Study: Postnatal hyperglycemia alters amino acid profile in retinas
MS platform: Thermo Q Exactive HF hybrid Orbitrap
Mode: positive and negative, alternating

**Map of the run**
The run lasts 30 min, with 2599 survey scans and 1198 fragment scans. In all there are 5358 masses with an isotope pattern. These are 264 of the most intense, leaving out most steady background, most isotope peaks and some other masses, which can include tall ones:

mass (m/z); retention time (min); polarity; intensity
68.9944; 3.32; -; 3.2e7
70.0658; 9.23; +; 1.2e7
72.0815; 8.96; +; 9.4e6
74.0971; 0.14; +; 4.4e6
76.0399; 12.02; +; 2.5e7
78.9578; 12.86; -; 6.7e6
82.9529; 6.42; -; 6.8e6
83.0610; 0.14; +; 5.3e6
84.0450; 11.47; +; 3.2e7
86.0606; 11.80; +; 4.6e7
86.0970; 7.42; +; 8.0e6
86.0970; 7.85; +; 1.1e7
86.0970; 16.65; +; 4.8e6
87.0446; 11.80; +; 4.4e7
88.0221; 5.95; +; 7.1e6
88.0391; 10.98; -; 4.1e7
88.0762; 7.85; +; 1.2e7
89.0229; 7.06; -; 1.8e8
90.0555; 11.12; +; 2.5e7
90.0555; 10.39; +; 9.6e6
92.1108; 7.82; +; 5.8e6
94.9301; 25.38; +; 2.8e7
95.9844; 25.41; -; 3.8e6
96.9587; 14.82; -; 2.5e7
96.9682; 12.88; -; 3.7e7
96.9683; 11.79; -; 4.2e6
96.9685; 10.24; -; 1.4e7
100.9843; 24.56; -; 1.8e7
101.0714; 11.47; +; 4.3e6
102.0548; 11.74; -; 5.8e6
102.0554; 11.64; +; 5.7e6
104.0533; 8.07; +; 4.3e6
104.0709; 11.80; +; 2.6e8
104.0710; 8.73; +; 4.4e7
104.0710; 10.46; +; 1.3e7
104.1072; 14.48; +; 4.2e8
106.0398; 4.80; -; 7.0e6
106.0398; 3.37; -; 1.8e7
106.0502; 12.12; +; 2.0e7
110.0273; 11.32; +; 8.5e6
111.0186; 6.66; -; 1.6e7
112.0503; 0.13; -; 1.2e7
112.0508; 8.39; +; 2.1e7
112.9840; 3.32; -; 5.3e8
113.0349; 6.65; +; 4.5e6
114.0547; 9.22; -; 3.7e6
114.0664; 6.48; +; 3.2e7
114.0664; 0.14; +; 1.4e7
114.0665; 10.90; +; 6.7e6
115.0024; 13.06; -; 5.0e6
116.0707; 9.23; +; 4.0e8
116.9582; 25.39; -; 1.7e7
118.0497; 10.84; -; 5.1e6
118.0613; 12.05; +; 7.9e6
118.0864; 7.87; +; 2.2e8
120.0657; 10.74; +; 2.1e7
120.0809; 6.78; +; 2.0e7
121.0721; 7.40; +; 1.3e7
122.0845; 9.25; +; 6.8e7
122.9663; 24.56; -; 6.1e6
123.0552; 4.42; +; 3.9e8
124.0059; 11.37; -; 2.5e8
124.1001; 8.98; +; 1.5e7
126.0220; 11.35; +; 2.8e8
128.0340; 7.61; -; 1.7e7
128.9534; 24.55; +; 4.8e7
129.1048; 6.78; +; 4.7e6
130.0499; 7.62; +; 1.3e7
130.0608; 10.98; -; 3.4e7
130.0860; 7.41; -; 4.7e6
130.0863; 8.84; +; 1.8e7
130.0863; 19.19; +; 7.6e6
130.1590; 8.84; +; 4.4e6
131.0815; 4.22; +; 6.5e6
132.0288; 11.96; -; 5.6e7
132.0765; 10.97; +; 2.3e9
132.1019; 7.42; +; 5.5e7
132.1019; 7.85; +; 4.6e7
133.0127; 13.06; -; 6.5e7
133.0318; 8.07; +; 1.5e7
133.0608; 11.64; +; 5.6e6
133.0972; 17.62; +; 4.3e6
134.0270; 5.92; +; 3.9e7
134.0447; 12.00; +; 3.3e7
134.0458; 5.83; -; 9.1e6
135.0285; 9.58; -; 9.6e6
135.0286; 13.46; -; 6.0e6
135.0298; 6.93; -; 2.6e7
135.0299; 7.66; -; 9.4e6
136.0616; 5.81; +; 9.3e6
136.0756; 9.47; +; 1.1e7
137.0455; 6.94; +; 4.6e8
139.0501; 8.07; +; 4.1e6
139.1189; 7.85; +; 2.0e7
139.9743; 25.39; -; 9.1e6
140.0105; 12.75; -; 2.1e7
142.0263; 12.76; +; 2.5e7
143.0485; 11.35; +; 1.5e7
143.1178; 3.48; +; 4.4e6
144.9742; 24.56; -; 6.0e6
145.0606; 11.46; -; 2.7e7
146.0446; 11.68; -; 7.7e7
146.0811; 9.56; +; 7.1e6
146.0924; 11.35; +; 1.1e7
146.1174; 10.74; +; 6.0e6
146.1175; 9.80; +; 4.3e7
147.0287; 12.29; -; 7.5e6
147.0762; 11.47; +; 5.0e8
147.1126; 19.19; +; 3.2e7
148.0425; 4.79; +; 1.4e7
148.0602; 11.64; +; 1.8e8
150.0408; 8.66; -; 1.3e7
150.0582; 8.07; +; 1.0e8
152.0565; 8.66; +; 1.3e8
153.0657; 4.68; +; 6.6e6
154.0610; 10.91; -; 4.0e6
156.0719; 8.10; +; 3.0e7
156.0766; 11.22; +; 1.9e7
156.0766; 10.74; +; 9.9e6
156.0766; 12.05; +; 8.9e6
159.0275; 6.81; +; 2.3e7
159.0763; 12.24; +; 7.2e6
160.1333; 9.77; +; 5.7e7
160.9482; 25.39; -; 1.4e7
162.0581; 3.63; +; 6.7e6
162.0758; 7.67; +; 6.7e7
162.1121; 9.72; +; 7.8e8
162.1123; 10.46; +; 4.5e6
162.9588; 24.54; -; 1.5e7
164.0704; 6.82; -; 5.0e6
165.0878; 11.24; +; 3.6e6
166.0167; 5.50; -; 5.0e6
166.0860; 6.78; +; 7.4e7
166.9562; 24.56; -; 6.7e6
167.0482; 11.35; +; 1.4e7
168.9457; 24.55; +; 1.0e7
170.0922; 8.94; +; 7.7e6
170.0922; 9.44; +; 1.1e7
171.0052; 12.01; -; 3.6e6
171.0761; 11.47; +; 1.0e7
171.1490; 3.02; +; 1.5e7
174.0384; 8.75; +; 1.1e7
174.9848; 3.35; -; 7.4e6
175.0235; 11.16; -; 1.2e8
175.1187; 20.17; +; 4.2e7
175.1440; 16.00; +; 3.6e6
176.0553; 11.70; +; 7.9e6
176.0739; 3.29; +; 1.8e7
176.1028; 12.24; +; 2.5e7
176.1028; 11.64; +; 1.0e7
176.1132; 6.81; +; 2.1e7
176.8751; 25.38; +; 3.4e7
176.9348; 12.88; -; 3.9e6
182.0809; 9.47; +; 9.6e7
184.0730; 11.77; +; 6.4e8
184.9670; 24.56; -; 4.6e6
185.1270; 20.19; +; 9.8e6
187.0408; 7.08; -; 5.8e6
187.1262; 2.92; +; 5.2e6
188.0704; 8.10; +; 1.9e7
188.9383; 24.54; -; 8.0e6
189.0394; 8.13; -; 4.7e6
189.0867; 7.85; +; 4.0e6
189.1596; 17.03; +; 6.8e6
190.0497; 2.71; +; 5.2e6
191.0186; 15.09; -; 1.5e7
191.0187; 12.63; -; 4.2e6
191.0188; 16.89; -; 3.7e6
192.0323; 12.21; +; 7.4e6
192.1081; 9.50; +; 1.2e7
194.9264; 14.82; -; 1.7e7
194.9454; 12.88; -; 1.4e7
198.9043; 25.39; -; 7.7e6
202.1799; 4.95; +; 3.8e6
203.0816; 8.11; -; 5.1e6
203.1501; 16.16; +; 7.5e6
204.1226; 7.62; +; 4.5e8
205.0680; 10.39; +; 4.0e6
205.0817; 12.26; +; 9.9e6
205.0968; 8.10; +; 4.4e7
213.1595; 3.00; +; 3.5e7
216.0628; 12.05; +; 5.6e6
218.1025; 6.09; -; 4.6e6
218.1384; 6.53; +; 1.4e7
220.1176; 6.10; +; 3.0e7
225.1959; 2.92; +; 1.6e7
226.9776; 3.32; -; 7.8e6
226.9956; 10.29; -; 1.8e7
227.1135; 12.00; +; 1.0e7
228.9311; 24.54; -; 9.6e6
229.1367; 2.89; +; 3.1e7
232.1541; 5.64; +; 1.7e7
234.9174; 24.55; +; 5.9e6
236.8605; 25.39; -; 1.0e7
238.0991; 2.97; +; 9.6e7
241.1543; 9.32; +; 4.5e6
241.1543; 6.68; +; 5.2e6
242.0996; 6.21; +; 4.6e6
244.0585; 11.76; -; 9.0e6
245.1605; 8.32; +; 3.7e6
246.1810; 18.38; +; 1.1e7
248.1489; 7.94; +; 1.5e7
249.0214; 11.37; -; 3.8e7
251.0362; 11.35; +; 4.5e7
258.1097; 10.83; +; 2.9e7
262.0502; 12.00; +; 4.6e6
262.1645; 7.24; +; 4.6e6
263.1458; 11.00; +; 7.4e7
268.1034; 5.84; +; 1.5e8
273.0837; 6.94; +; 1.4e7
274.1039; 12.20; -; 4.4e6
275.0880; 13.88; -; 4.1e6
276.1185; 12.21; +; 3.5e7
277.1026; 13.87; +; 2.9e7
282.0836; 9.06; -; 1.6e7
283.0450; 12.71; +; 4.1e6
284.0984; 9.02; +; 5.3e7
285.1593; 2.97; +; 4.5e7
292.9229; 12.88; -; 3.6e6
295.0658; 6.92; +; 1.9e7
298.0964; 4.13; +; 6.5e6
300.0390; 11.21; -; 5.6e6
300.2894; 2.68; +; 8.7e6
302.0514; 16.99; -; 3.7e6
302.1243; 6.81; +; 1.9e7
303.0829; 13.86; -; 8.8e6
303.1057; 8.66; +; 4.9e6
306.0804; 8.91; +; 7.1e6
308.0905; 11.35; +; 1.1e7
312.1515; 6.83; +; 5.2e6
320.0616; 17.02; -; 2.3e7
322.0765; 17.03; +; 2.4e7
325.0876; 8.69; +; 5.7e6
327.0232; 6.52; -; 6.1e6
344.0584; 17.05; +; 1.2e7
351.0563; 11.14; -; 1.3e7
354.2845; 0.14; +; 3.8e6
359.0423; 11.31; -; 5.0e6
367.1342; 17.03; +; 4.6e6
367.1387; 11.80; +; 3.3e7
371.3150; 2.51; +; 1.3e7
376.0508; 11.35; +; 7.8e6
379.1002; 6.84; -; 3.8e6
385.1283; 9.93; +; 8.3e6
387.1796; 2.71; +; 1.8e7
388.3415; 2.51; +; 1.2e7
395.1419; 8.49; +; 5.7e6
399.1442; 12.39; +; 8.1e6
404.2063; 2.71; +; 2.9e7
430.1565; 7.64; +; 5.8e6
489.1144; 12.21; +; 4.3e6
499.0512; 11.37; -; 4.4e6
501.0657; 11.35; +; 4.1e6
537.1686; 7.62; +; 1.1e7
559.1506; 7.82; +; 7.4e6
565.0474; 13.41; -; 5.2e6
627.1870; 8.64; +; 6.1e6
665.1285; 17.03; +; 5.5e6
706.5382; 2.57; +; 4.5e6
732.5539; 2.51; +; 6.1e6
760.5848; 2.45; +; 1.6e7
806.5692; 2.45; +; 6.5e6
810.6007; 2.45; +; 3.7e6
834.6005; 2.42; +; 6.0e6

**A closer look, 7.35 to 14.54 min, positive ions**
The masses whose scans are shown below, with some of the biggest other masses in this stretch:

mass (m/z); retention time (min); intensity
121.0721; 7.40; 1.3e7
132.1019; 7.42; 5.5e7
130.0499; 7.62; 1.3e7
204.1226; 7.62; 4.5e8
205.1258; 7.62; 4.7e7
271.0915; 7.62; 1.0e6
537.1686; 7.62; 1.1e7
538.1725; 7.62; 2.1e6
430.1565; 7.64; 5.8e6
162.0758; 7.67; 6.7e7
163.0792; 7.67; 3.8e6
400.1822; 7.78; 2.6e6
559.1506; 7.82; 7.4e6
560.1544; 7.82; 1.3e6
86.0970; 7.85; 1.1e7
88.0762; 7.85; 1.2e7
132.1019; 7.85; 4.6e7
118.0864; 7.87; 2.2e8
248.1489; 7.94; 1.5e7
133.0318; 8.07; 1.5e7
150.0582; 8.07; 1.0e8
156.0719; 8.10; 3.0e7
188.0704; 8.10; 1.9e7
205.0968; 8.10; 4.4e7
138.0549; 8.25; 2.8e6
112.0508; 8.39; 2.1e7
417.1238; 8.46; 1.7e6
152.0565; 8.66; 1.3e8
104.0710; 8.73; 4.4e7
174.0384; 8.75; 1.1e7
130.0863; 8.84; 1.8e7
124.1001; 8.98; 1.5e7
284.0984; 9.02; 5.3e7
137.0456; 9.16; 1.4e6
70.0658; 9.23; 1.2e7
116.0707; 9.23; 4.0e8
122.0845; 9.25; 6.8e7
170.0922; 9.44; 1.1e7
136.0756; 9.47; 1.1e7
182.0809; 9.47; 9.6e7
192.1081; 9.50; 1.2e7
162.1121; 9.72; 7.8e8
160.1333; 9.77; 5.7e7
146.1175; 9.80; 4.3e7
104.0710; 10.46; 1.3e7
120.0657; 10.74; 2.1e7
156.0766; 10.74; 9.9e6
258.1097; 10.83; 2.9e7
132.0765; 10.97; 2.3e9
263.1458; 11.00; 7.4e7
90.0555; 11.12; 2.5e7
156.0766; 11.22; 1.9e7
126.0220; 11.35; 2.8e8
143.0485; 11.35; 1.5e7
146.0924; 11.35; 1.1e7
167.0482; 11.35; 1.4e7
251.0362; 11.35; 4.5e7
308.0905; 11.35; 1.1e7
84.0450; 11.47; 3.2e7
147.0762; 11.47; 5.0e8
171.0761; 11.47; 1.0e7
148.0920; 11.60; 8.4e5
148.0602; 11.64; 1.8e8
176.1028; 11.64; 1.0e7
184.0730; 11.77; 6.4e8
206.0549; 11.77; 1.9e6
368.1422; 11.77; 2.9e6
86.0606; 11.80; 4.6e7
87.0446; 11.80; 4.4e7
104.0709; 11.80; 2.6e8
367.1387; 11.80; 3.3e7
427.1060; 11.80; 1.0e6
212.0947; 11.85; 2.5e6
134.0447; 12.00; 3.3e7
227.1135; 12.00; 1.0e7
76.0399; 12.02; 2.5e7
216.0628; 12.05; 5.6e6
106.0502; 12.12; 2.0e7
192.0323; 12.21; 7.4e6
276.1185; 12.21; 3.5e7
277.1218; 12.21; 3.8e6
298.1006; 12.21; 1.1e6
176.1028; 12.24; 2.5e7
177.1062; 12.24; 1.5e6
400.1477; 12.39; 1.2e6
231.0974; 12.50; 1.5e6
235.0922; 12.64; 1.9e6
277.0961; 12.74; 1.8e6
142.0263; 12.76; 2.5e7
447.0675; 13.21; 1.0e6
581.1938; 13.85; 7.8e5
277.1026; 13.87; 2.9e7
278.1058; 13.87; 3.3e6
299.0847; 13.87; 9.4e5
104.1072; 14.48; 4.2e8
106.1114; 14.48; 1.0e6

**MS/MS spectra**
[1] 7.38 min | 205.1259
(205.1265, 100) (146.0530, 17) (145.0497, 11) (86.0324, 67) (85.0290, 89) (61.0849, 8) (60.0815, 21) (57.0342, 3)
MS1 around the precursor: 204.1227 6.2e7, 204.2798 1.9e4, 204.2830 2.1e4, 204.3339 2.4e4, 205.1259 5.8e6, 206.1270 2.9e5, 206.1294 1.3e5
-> Composition C9H18NO4+; not identified further. (p = 0.98) Class: Carboxylic acids and derivatives. The selected precursor is its M+1 isotope peak.

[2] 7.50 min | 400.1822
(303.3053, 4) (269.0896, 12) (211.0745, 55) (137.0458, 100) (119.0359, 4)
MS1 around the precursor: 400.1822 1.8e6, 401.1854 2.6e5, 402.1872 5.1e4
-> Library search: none. Ranked ion formulas (unconfirmed): C16H26N5O7+, score 0.27. By mass alone: 137.0458 C5H5N4O+.

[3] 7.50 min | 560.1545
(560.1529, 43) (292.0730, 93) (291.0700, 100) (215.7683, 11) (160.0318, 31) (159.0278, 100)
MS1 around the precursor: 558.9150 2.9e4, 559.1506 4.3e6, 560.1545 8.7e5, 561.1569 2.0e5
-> Composition C20H24N8NaO10+; not identified further. The selected precursor is its M+1 isotope peak. (p = 0.92)

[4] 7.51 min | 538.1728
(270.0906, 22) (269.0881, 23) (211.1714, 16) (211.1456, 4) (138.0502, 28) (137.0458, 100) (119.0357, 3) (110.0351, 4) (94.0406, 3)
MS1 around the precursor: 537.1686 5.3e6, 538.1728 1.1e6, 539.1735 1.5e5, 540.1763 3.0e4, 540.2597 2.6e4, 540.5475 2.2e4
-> Ion formula probably C20H25N8O10+. The selected precursor is its M+1 isotope peak. (p = 0.89)

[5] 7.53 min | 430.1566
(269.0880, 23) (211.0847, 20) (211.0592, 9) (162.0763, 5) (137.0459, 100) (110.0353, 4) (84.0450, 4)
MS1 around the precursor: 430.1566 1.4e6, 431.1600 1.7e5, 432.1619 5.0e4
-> Ion C16H24N5O9+, likely [M+H]+ of C16H23N5O9; structure open. (p = 0.74). Class: Purine nucleosides.
Assigned peaks:
  110.0353 C4H4N3O+
  137.0459 C5H5N4O+
  162.0763 C6H12NO4+
  211.0847 C10H13NO4+•
Candidates for C16H23N5O9 [M+H]+, with the chance of each:
  NC1C(OCC2OC(n3cnc4c(=O)[nH]cnc43)C(O)C2O)OC(CO)C(O)C1O (in silico) (10%)
  NC1C(OC2C(CO)OC(n3cnc4c(=O)[nH]cnc43)C2O)OC(CO)C(O)C1O (in silico) (4%)
  other (86%)

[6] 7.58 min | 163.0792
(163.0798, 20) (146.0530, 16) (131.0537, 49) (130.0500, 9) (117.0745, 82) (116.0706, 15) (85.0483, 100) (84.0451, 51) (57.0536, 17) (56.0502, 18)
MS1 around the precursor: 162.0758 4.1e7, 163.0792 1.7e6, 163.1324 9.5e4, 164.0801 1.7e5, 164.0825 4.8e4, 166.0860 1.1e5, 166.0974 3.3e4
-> Composition C6H12NO4+; not identified further. The selected precursor is its M+1 isotope peak.

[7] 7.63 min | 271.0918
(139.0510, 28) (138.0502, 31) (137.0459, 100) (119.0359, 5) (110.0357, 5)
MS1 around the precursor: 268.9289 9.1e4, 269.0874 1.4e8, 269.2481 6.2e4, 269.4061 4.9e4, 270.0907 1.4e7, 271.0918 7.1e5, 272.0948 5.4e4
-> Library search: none. No formula scored well. Neutral losses: C5H8O4 to 139.0510. By mass alone: 139.0510 C6H7N2O2+, 137.0459 C5H5N4O+.

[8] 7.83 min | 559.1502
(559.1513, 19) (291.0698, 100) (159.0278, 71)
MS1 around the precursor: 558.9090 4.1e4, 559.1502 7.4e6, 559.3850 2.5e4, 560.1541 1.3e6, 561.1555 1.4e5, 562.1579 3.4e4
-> Composition C20H24N8NaO10+; not identified further. A better scan would help confirm this. (p = 0.97)

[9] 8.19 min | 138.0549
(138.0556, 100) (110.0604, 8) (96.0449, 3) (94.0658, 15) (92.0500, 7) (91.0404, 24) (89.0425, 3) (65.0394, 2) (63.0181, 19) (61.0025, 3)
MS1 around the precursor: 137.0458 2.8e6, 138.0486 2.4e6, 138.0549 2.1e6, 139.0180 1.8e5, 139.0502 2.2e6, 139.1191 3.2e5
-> Composition C7H8NO2+; not identified further. The spectrum may be mixed.

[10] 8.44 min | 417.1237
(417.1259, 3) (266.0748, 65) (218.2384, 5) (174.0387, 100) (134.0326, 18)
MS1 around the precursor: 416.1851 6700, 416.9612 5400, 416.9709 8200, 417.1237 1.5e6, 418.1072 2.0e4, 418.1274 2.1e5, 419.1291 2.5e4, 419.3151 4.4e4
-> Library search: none. Ranked ion formulas (unconfirmed): C13H22N4NaO10+, score 0.09.

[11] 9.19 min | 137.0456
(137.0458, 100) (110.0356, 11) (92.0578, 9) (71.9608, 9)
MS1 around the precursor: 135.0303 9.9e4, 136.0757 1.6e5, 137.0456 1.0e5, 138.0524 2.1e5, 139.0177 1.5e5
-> Ion C5H5N4O+, likely [M+H]+ of C5H4N4O; structure open.

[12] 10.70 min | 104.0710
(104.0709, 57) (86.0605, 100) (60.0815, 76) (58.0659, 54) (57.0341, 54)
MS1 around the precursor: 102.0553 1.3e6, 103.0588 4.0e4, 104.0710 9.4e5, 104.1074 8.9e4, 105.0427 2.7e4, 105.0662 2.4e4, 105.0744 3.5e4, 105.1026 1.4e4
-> [M+H]+ of C4H9NO2, probably 3-aminoisobutanoic acid, CC(CN)C(=O)O. (p = 0.73). Class: Carboxylic acids and derivatives.
Assigned peaks:
  57.0341 C3H5O+ loss of CH5NO
  58.0659 C3H8N+ loss of CH2O2
  60.0815 C3H10N+ loss of CO2
  86.0605 C4H8NO+ loss of H2O
  104.0709 C4H10NO2+ (precursor)
Candidates for C4H9NO2 [M+H]+, with the chance of each:
  3-aminoisobutanoic acid, CC(CN)C(=O)O (73%)
  other (27%)

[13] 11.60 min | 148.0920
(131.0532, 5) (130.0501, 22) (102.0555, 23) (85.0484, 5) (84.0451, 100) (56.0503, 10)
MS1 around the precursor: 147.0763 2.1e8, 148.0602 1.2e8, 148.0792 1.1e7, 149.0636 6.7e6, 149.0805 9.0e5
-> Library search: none. No formula scored well. The spectrum may be mixed.

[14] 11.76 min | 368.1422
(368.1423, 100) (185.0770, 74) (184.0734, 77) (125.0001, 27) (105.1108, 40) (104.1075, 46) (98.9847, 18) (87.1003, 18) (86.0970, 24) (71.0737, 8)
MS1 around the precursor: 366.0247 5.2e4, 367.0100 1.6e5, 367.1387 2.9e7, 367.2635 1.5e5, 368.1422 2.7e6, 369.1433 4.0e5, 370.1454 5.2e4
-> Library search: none. Ranked ion formulas (unconfirmed): C14H23N3NaO7+, score 0.54. Top candidate: [M+Na]+ of C14H23N3O7. Assuming C14H23N3NaO7+: peaks explained: 185.0770 C4H13N2O6+, 104.1075 C5H14NO+, 86.0970 C5H12N+.

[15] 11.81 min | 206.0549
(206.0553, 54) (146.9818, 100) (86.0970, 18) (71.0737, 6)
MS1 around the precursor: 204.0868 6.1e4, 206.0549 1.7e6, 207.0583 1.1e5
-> [M+Na]+ of C5H14NO4P, probably Phosphocholine, C[N+](C)(C)CCOP(=O)([O-])O. (p = 0.89). Class: Organic phosphoric acids and derivatives.
Assigned peaks:
  86.0970 C5H12N+ loss of H2NaO4P
  146.9818 C2H5NaO4P+ loss of C3H9N
  206.0553 C5H14NNaO4P+ (precursor)
Candidates for C5H14NO4P [M+Na]+, with the chance of each:
  Phosphocholine, C[N+](C)(C)CCOP(=O)([O-])O (89%)
  other (11%)

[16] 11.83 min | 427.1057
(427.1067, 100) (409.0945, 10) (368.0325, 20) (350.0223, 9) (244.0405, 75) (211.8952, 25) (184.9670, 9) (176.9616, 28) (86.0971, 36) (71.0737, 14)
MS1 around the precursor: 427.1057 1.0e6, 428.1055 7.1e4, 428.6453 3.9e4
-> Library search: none. No formula scored well. Neutral losses: C3H9N to 368.0325. By mass alone: 86.0971 C5H12N+. Often a marker: 86.0971 (leucine or isoleucine immonium); isomers are possible.

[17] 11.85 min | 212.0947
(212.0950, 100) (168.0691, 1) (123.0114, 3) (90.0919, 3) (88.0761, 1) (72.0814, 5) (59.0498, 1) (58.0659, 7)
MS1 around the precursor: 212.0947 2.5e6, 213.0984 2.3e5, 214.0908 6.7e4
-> Composition C7H18NO4S+; not identified further. (p = 1.00). Class: Organic sulfonic acids and derivatives.
Assigned peaks:
  58.0659 C3H8N+ loss of C4H10O4S
  59.0498 C3H7O+ loss of C4H11NO3S
  72.0814 C4H10N+ loss of C3H8O4S
  88.0761 C4H10NO+ loss of C3H8O3S
  90.0919 C4H12NO+ loss of C3H6O3S
  123.0114 C3H7O3S+ loss of C4H11NO
  168.0691 C5H14NO3S+ loss of C2H4O
  212.0950 C7H18NO4S+ (precursor)

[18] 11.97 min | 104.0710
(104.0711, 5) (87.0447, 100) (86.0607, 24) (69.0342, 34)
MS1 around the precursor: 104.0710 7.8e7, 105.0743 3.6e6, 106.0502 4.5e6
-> [M+H]+ of C4H9NO2, probably gamma-Aminobutyric acid, NCCCC(=O)O. (p = 0.75).
Assigned peaks:
  69.0342 C4H5O+ loss of H2O + NH3
  86.0607 C4H8NO+ loss of H2O
  87.0447 C4H7O2+ loss of NH3
  104.0711 C4H10NO2+ (precursor)
Candidates for C4H9NO2 [M+H]+, with the chance of each:
  gamma-Aminobutyric acid, NCCCC(=O)O (75%)
  other (25%)

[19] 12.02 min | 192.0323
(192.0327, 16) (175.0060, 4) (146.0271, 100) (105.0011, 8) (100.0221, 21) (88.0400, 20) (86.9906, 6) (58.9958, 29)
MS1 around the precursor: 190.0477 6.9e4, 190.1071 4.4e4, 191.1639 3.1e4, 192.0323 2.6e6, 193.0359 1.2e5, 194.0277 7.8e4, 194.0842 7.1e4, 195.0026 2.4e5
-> [M+H]+ of C6H9NO4S; best candidate, uncertain: 2-methyl-1,3-thiazolidine-2,4-dicarboxylic acid, CC1(C(=O)O)NC(C(=O)O)CS1. (p = 0.61). Class: Carboxylic acids and derivatives.
Assigned peaks:
  58.9958 C2H3S+ loss of C4H7NO4
  86.9906 C3H3OS+ loss of C3H7NO3
  88.0400 C3H6NO2+ loss of C3H4O2S
  100.0221 C4H6NS+ loss of C2H4O4
  105.0011 C3H5O2S+ loss of C3H5NO2
  146.0271 C5H8NO2S+ loss of CH2O2
  175.0060 C6H7O4S+ loss of NH3
  192.0327 C6H10NO4S+ (precursor)
Candidates for C6H9NO4S [M+H]+, with the chance of each:
  2-methyl-1,3-thiazolidine-2,4-dicarboxylic acid, CC1(C(=O)O)NC(C(=O)O)CS1 (61%)
  2-(carboxymethyl)-1,3-thiazolidine-4-carboxylic acid, O=C(O)CC1NC(C(=O)O)CS1 (6%)
  thiomorpholine-3,5-dicarboxylic acid, O=C(O)C1CSCC(C(=O)O)N1 (6%)
  thiomorpholine-2,5-dicarboxylic acid, O=C(O)C1CSC(C(=O)O)CN1 (5%)
  2-methyl-1,3-thiazolidine-2,5-dicarboxylic acid, CC1(C(=O)O)NCC(C(=O)O)S1 (4%)
  other (18%)

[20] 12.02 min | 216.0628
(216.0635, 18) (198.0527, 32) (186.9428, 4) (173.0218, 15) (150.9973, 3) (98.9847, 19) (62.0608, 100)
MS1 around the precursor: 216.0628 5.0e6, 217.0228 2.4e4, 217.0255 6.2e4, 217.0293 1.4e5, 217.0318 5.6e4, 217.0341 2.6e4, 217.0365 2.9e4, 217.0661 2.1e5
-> [M+H]+ of C5H14NO6P, probably glycerol-3-phosphoethanolamine, NCCOP(=O)(O)OCC(O)CO. (p = 0.87). Class: Glycerophospholipids.
Assigned peaks:
  62.0608 C2H8NO+ loss of C3H7O5P
  98.9847 H4O4P+ loss of C5H11NO2
  173.0218 C3H10O6P+ loss of C2H5N
  198.0527 C5H13NO5P+ loss of H2O
  216.0635 C5H15NO6P+ (precursor)
Candidates for C5H14NO6P [M+H]+, with the chance of each:
  glycerol-3-phosphoethanolamine, NCCOP(=O)(O)OCC(O)CO (87%)
  other (13%)

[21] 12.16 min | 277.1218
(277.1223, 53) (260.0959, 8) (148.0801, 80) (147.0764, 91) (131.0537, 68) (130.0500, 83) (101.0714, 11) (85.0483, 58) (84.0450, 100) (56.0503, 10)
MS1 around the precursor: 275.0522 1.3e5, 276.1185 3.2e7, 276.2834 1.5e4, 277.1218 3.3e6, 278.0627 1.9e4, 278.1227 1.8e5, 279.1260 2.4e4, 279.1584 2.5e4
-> [M+H]+ of C10H17N3O6; best candidate, uncertain: gamma-Glutamylglutamine, NC(=O)CCC(NC(=O)CCC(N)C(=O)O)C(=O)O. (p = 0.68) Class: Carboxylic acids and derivatives. The selected precursor is its M+1 isotope peak.

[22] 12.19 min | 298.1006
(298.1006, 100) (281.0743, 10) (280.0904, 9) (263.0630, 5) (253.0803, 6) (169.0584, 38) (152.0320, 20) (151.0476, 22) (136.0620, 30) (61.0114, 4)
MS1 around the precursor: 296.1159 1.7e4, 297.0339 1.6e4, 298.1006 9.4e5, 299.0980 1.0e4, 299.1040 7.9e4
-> [M+Na]+ of C10H17N3O6, probably gamma-Glutamylglutamine, NC(=O)CCC(NC(=O)CCC(N)C(=O)O)C(=O)O. (p = 0.82). Class: Carboxylic acids and derivatives.
Assigned peaks:
  151.0476 C5H8N2NaO2+ loss of C5H9NO4
  152.0320 C5H7NNaO3+ loss of C5H10N2O3
  169.0584 C5H10N2NaO3+ loss of C5H7NO3
  253.0803 C9H14N2NaO5+ loss of CH3NO
  280.0904 C10H15N3NaO5+ loss of H2O
  281.0743 C10H14N2NaO6+ loss of NH3
  298.1006 C10H17N3NaO6+ (precursor)
Candidates for C10H17N3O6 [M+Na]+, with the chance of each:
  gamma-Glutamylglutamine, NC(=O)CCC(NC(=O)CCC(N)C(=O)O)C(=O)O (82%)
  other (18%)

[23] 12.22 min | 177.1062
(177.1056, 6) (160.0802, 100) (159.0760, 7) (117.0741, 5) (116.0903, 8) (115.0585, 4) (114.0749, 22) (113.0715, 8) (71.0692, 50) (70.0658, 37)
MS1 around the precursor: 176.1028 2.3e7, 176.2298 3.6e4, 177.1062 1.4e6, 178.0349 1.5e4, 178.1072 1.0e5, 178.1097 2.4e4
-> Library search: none. No formula scored well. Neutral losses: NH3 to 160.0802. By mass alone: 70.0658 C4H8N+. Often a marker: 70.0658 (proline immonium); isomers are possible.

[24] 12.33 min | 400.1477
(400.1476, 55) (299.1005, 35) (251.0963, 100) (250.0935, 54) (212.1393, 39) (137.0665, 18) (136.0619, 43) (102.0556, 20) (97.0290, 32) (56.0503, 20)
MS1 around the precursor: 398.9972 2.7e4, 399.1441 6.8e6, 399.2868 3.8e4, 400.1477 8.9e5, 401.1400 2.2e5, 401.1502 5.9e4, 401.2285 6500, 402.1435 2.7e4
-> Composition C15H23N6O5S+; not identified further. (p = 0.98) Class: 5'-deoxyribonucleosides. The selected precursor is its M+1 isotope peak.

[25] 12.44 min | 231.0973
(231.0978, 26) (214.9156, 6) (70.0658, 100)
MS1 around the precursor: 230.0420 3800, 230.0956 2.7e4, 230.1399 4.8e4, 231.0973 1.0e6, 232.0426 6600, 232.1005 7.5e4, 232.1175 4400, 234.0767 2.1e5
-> Composition C9H15N2O5+; not identified further. A better scan would help confirm this. (p = 0.94).
Assigned peaks:
  70.0658 C4H8N+ loss of C5H7NO5
  231.0978 C9H15N2O5+ (precursor)

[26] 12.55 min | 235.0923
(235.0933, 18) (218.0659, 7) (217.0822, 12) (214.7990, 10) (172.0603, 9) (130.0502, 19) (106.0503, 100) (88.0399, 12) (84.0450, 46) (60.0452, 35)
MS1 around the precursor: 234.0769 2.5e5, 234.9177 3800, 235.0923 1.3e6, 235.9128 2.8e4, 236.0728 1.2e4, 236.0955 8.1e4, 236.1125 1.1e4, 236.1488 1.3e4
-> [M+H]+ of C8H14N2O6; a weak lead is H-glu-ser-oh, NC(CCC(=O)O)C(=O)NC(CO)C(=O)O or something close to it. (p = 0.67). Class: Carboxylic acids and derivatives.
Assigned peaks:
  60.0452 C2H6NO+ loss of C6H9NO5
  84.0450 C4H6NO+ loss of C4H9NO5
  88.0399 C3H6NO2+ loss of C5H9NO4
  106.0503 C3H8NO3+ loss of C5H7NO3
  130.0502 C5H8NO3+ loss of C3H7NO3
  172.0603 C7H10NO4+ loss of CH5NO2
  217.0822 C8H13N2O5+ loss of H2O
  218.0659 C8H12NO6+ loss of NH3
  235.0933 C8H15N2O6+ (precursor)

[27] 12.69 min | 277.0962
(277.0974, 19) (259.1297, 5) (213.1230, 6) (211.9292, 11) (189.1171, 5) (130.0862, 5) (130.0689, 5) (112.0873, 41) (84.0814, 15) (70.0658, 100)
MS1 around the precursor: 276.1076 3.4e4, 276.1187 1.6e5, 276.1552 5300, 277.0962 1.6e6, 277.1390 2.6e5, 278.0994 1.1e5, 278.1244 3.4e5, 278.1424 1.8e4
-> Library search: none. Ranked ion formulas (unconfirmed): C9H17N4O4S+, score 0.63; C12H14ClN6+, score 0.30. Top candidate: [M+H]+ of C9H16N4O4S. Assuming C9H17N4O4S+: assigned product ions: 189.1171 C7H17N4S+, 130.0862 C6H12NO2+, 130.0689 C6H12NS+, 112.0873 C5H10N3+, 84.0814 C5H10N+, 70.0658 C4H8N+.

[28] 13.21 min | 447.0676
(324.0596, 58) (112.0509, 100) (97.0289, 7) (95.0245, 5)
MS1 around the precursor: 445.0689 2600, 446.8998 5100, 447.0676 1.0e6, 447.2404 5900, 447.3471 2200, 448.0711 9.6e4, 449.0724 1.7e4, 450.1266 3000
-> Likely Cdp-ethanolamine, NCCOP(=O)(O)OP(=O)(O)OCC1OC(n2ccc(N)nc2=O)C(O)C1O or a close isomer (C11H20N4O11P2, [M+H]+). (p = 0.80). Class: Pyrimidine nucleotides.
Assigned peaks:
  95.0245 C4H3N2O+
  97.0289 C5H5O2+
  112.0509 C4H6N3O+
  324.0596 C9H15N3O8P+ loss of C2H6NO3P
Candidates for C11H20N4O11P2 [M+H]+, with the chance of each:
  Cdp-ethanolamine, NCCOP(=O)(O)OP(=O)(O)OCC1OC(n2ccc(N)nc2=O)C(O)C1O (24%)
  other (76%)

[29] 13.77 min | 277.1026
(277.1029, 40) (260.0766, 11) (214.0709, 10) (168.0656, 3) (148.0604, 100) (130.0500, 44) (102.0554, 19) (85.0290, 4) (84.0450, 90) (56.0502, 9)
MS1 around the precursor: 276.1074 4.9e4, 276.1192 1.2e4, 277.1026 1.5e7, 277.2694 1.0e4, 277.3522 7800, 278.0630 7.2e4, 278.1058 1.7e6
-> [M+H]+, C10H16N2O7, NC(CCC(=O)NC(CCC(=O)O)C(=O)O)C(=O)O, .gamma.-Glutamyl-L-glutamic Acid [level 2]. (Carboxylic acids and derivatives).
Assigned peaks:
  56.0502 C3H6N+
  84.0450 C4H6NO+ loss of C6H11NO6
  85.0290 C4H5O2+ loss of C6H12N2O5
  102.0554 C4H8NO2+ from *CCC(N)C(=O)O
  130.0500 C5H8NO3+ from *C(=O)CCC(N)C(=O)O
  148.0604 C5H10NO4+ from *NC(CCC(=O)O)C(=O)O
  168.0656 C8H10NO3+ loss of C2H7NO4
  214.0709 C9H12NO5+ loss of CH5NO2
  260.0766 C10H14NO7+ loss of NH3
  277.1029 C10H17N2O7+ (precursor)

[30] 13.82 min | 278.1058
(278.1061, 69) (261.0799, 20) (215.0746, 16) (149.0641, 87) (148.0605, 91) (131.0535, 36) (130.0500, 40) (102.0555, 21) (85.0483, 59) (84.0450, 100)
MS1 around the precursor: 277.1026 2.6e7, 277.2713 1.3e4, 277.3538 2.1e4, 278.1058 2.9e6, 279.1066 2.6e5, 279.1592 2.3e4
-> [M+H]+ of C10H16N2O7, probably .gamma.-Glutamyl-L-glutamic Acid, NC(CCC(=O)NC(CCC(=O)O)C(=O)O)C(=O)O. (p = 0.77) Class: Carboxylic acids and derivatives. The selected precursor is its M+1 isotope peak.

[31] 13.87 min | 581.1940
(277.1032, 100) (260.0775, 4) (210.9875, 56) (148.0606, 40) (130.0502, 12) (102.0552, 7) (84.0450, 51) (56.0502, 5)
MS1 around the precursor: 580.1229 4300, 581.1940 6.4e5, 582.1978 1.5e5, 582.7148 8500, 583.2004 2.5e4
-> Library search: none. Ranked ion formulas (unconfirmed): C30H33N2O8S+, score 0.26. By mass alone: 130.0502 C5H8NO3+, 102.0552 C4H8NO2+, 84.0450 C4H6NO+, 56.0502 C3H6N+. Often a marker: 84.0450 (glutamate or glutamine fragment); isomers are possible.

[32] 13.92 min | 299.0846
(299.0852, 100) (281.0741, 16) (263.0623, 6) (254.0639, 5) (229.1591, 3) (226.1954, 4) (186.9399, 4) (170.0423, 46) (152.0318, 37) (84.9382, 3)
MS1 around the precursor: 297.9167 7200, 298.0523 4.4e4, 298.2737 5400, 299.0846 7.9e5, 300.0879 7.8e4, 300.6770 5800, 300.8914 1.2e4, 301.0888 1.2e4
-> Elutes with scan 29, and the two masses fit one molecule, C10H16N2O7, as [M+H]+ there and [M+Na]+ here. [M+Na]+ of C10H16N2O7; best candidate, uncertain: .gamma.-Glutamyl-L-glutamic Acid, NC(CCC(=O)NC(CCC(=O)O)C(=O)O)C(=O)O. (p = 0.65). Class: Carboxylic acids and derivatives.
Assigned peaks:
  152.0318 C5H7NNaO3+ loss of C5H9NO4
  170.0423 C5H9NNaO4+ loss of C5H7NO3
  254.0639 C9H13NNaO6+ loss of CH3NO
  281.0741 C10H14N2NaO6+ loss of H2O
  299.0852 C10H16N2NaO7+ (precursor)
Candidates for C10H16N2O7 [M+Na]+, with the chance of each:
  .gamma.-Glutamyl-L-glutamic Acid, NC(CCC(=O)NC(CCC(=O)O)C(=O)O)C(=O)O (65%)
  Glu-glu, NC(CCC(=O)O)C(=O)NC(CCC(=O)O)C(=O)O (23%)
  other (12%)

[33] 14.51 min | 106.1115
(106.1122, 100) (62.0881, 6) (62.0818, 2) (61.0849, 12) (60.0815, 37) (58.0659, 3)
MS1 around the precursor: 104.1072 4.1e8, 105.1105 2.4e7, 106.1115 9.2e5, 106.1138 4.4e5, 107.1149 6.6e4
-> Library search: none. No formula scored well. By mass alone: 60.0815 C3H10N+.

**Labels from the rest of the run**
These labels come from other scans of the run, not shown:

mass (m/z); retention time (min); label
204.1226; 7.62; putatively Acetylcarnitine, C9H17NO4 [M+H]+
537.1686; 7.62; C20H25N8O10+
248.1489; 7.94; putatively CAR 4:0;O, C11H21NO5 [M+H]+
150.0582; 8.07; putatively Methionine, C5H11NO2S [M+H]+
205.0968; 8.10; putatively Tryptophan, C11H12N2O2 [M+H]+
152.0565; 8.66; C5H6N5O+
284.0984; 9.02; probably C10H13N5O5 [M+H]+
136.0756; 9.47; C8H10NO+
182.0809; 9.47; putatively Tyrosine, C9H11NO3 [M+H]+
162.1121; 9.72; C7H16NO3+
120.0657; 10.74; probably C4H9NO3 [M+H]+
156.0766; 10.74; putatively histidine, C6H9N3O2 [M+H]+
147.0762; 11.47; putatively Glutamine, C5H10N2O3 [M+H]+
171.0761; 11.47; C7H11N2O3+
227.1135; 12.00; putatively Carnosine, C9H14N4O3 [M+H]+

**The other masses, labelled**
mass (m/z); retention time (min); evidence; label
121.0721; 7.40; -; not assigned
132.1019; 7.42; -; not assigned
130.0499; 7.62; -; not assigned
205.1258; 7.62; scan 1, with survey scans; probably an isotope peak of 204.1226
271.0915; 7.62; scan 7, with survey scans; probably an isotope peak of 269.0874
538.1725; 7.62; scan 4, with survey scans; probably an isotope peak of 537.1686
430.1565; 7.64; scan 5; probably C16H23N5O9 [M+H]+
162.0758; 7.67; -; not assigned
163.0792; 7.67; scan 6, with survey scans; probably an isotope peak of 162.0758
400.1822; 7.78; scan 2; not assigned
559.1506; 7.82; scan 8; probably C20H24N8NaO10+
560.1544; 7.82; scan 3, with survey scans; probably an isotope peak of 559.1506
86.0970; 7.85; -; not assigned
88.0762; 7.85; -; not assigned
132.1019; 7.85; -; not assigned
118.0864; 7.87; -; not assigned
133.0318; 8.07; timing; probably [M+H-NH3]+ of the molecule that gives 150.0582 (putatively Methionine)
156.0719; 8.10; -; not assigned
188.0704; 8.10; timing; probably [M+H-NH3]+ of the molecule that gives 205.0968 (putatively Tryptophan)
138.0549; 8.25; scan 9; probably C7H8NO2+ (the spectrum may be mixed)
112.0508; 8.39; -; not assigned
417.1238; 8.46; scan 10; not assigned
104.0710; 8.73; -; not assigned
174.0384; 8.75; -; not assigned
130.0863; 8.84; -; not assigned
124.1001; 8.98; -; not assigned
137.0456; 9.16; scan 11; probably C5H4N4O [M+H]+
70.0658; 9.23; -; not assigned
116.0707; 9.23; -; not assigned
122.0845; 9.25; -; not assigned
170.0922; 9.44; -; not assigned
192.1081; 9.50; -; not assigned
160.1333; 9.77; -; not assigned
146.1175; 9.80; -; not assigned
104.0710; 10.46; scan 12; likely 3-aminoisobutanoic acid, C4H9NO2 [M+H]+
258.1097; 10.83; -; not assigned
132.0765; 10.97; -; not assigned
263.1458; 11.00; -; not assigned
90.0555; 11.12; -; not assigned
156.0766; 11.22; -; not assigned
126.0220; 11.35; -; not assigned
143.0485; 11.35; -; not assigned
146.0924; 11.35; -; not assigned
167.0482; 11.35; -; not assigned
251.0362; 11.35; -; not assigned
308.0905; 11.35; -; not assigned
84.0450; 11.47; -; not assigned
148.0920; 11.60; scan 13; not assigned
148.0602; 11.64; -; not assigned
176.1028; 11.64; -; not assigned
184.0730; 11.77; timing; probably [M+H]+ of the molecule that gives 206.0549 (likely Phosphocholine)
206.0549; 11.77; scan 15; likely Phosphocholine, C5H14NO4P [M+Na]+
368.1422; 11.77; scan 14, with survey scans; probably an isotope peak of 367.1387
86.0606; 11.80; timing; probably [M+H-H2O]+ of the molecule that gives 104.0709 (likely gamma-Aminobutyric acid)
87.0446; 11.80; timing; probably [M+H-NH3]+ of the molecule that gives 104.0709 (likely gamma-Aminobutyric acid)
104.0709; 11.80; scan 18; likely gamma-Aminobutyric acid, C4H9NO2 [M+H]+
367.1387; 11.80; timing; probably [2M+H]+ of the molecule that gives 206.0549 (likely Phosphocholine)
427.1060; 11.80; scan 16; not assigned
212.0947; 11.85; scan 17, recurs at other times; C7H18NO4S+ (perhaps background, or a peak's tail)
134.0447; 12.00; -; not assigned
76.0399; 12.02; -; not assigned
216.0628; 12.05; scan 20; likely glycerol-3-phosphoethanolamine, C5H14NO6P [M+H]+
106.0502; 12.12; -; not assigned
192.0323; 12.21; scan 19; tentatively 2-methyl-1,3-thiazolidine-2,4-dicarboxylic acid, C6H9NO4S [M+H]+
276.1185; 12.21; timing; probably [M+H]+ of the molecule that gives 298.1006 (likely gamma-Glutamylglutamine)
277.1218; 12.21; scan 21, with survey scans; probably an isotope peak of 276.1185
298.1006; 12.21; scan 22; likely gamma-Glutamylglutamine, C10H17N3O6 [M+Na]+
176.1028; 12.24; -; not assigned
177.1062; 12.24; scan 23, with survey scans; probably an isotope peak of 176.1028
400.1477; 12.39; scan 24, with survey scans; probably an isotope peak of 399.1442
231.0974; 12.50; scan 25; probably C9H15N2O5+
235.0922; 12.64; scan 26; tentatively H-glu-ser-oh or an isomer, C8H14N2O6 [M+H]+
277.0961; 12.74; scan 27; not assigned
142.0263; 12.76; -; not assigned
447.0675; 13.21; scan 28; likely Cdp-ethanolamine or an isomer, C11H20N4O11P2 [M+H]+
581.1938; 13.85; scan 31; not assigned
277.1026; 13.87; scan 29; putatively .gamma.-Glutamyl-L-glutamic Acid, C10H16N2O7 [M+H]+
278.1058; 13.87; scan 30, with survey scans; probably an isotope peak of 277.1026
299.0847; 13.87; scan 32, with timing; probably [M+Na]+ of the molecule that gives 277.1026 (putatively .gamma.-Glutamyl-L-glutamic Acid)
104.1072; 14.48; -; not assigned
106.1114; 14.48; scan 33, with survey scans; probably an isotope peak of 104.1072

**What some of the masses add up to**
- At 8.07 min, 2 masses probably come from one molecule, putatively Methionine (C5H11NO2S): 150.0582 [M+H]+ and 133.0318 [M+H-NH3]+.
- At 8.10 min, 2 masses probably come from one molecule, putatively Tryptophan (C11H12N2O2): 205.0968 [M+H]+ and 188.0704 [M+H-NH3]+.
- At 11.77 min, 3 masses probably come from one molecule, likely Phosphocholine (C5H14NO4P): 206.0549 [M+Na]+, 184.0730 [M+H]+ and 367.1387 [2M+H]+.
- At 11.80 min, 3 masses probably come from one molecule, likely gamma-Aminobutyric acid (C4H9NO2): 104.0709 [M+H]+, 86.0606 [M+H-H2O]+ and 87.0446 [M+H-NH3]+.
- At 12.21 min, 2 masses probably come from one molecule, likely gamma-Glutamylglutamine (C10H17N3O6): 298.1006 [M+Na]+ and 276.1185 [M+H]+.
- At 13.87 min, 2 masses probably come from one molecule, putatively .gamma.-Glutamyl-L-glutamic Acid (C10H16N2O7): 277.1026 [M+H]+ and 299.0847 [M+Na]+.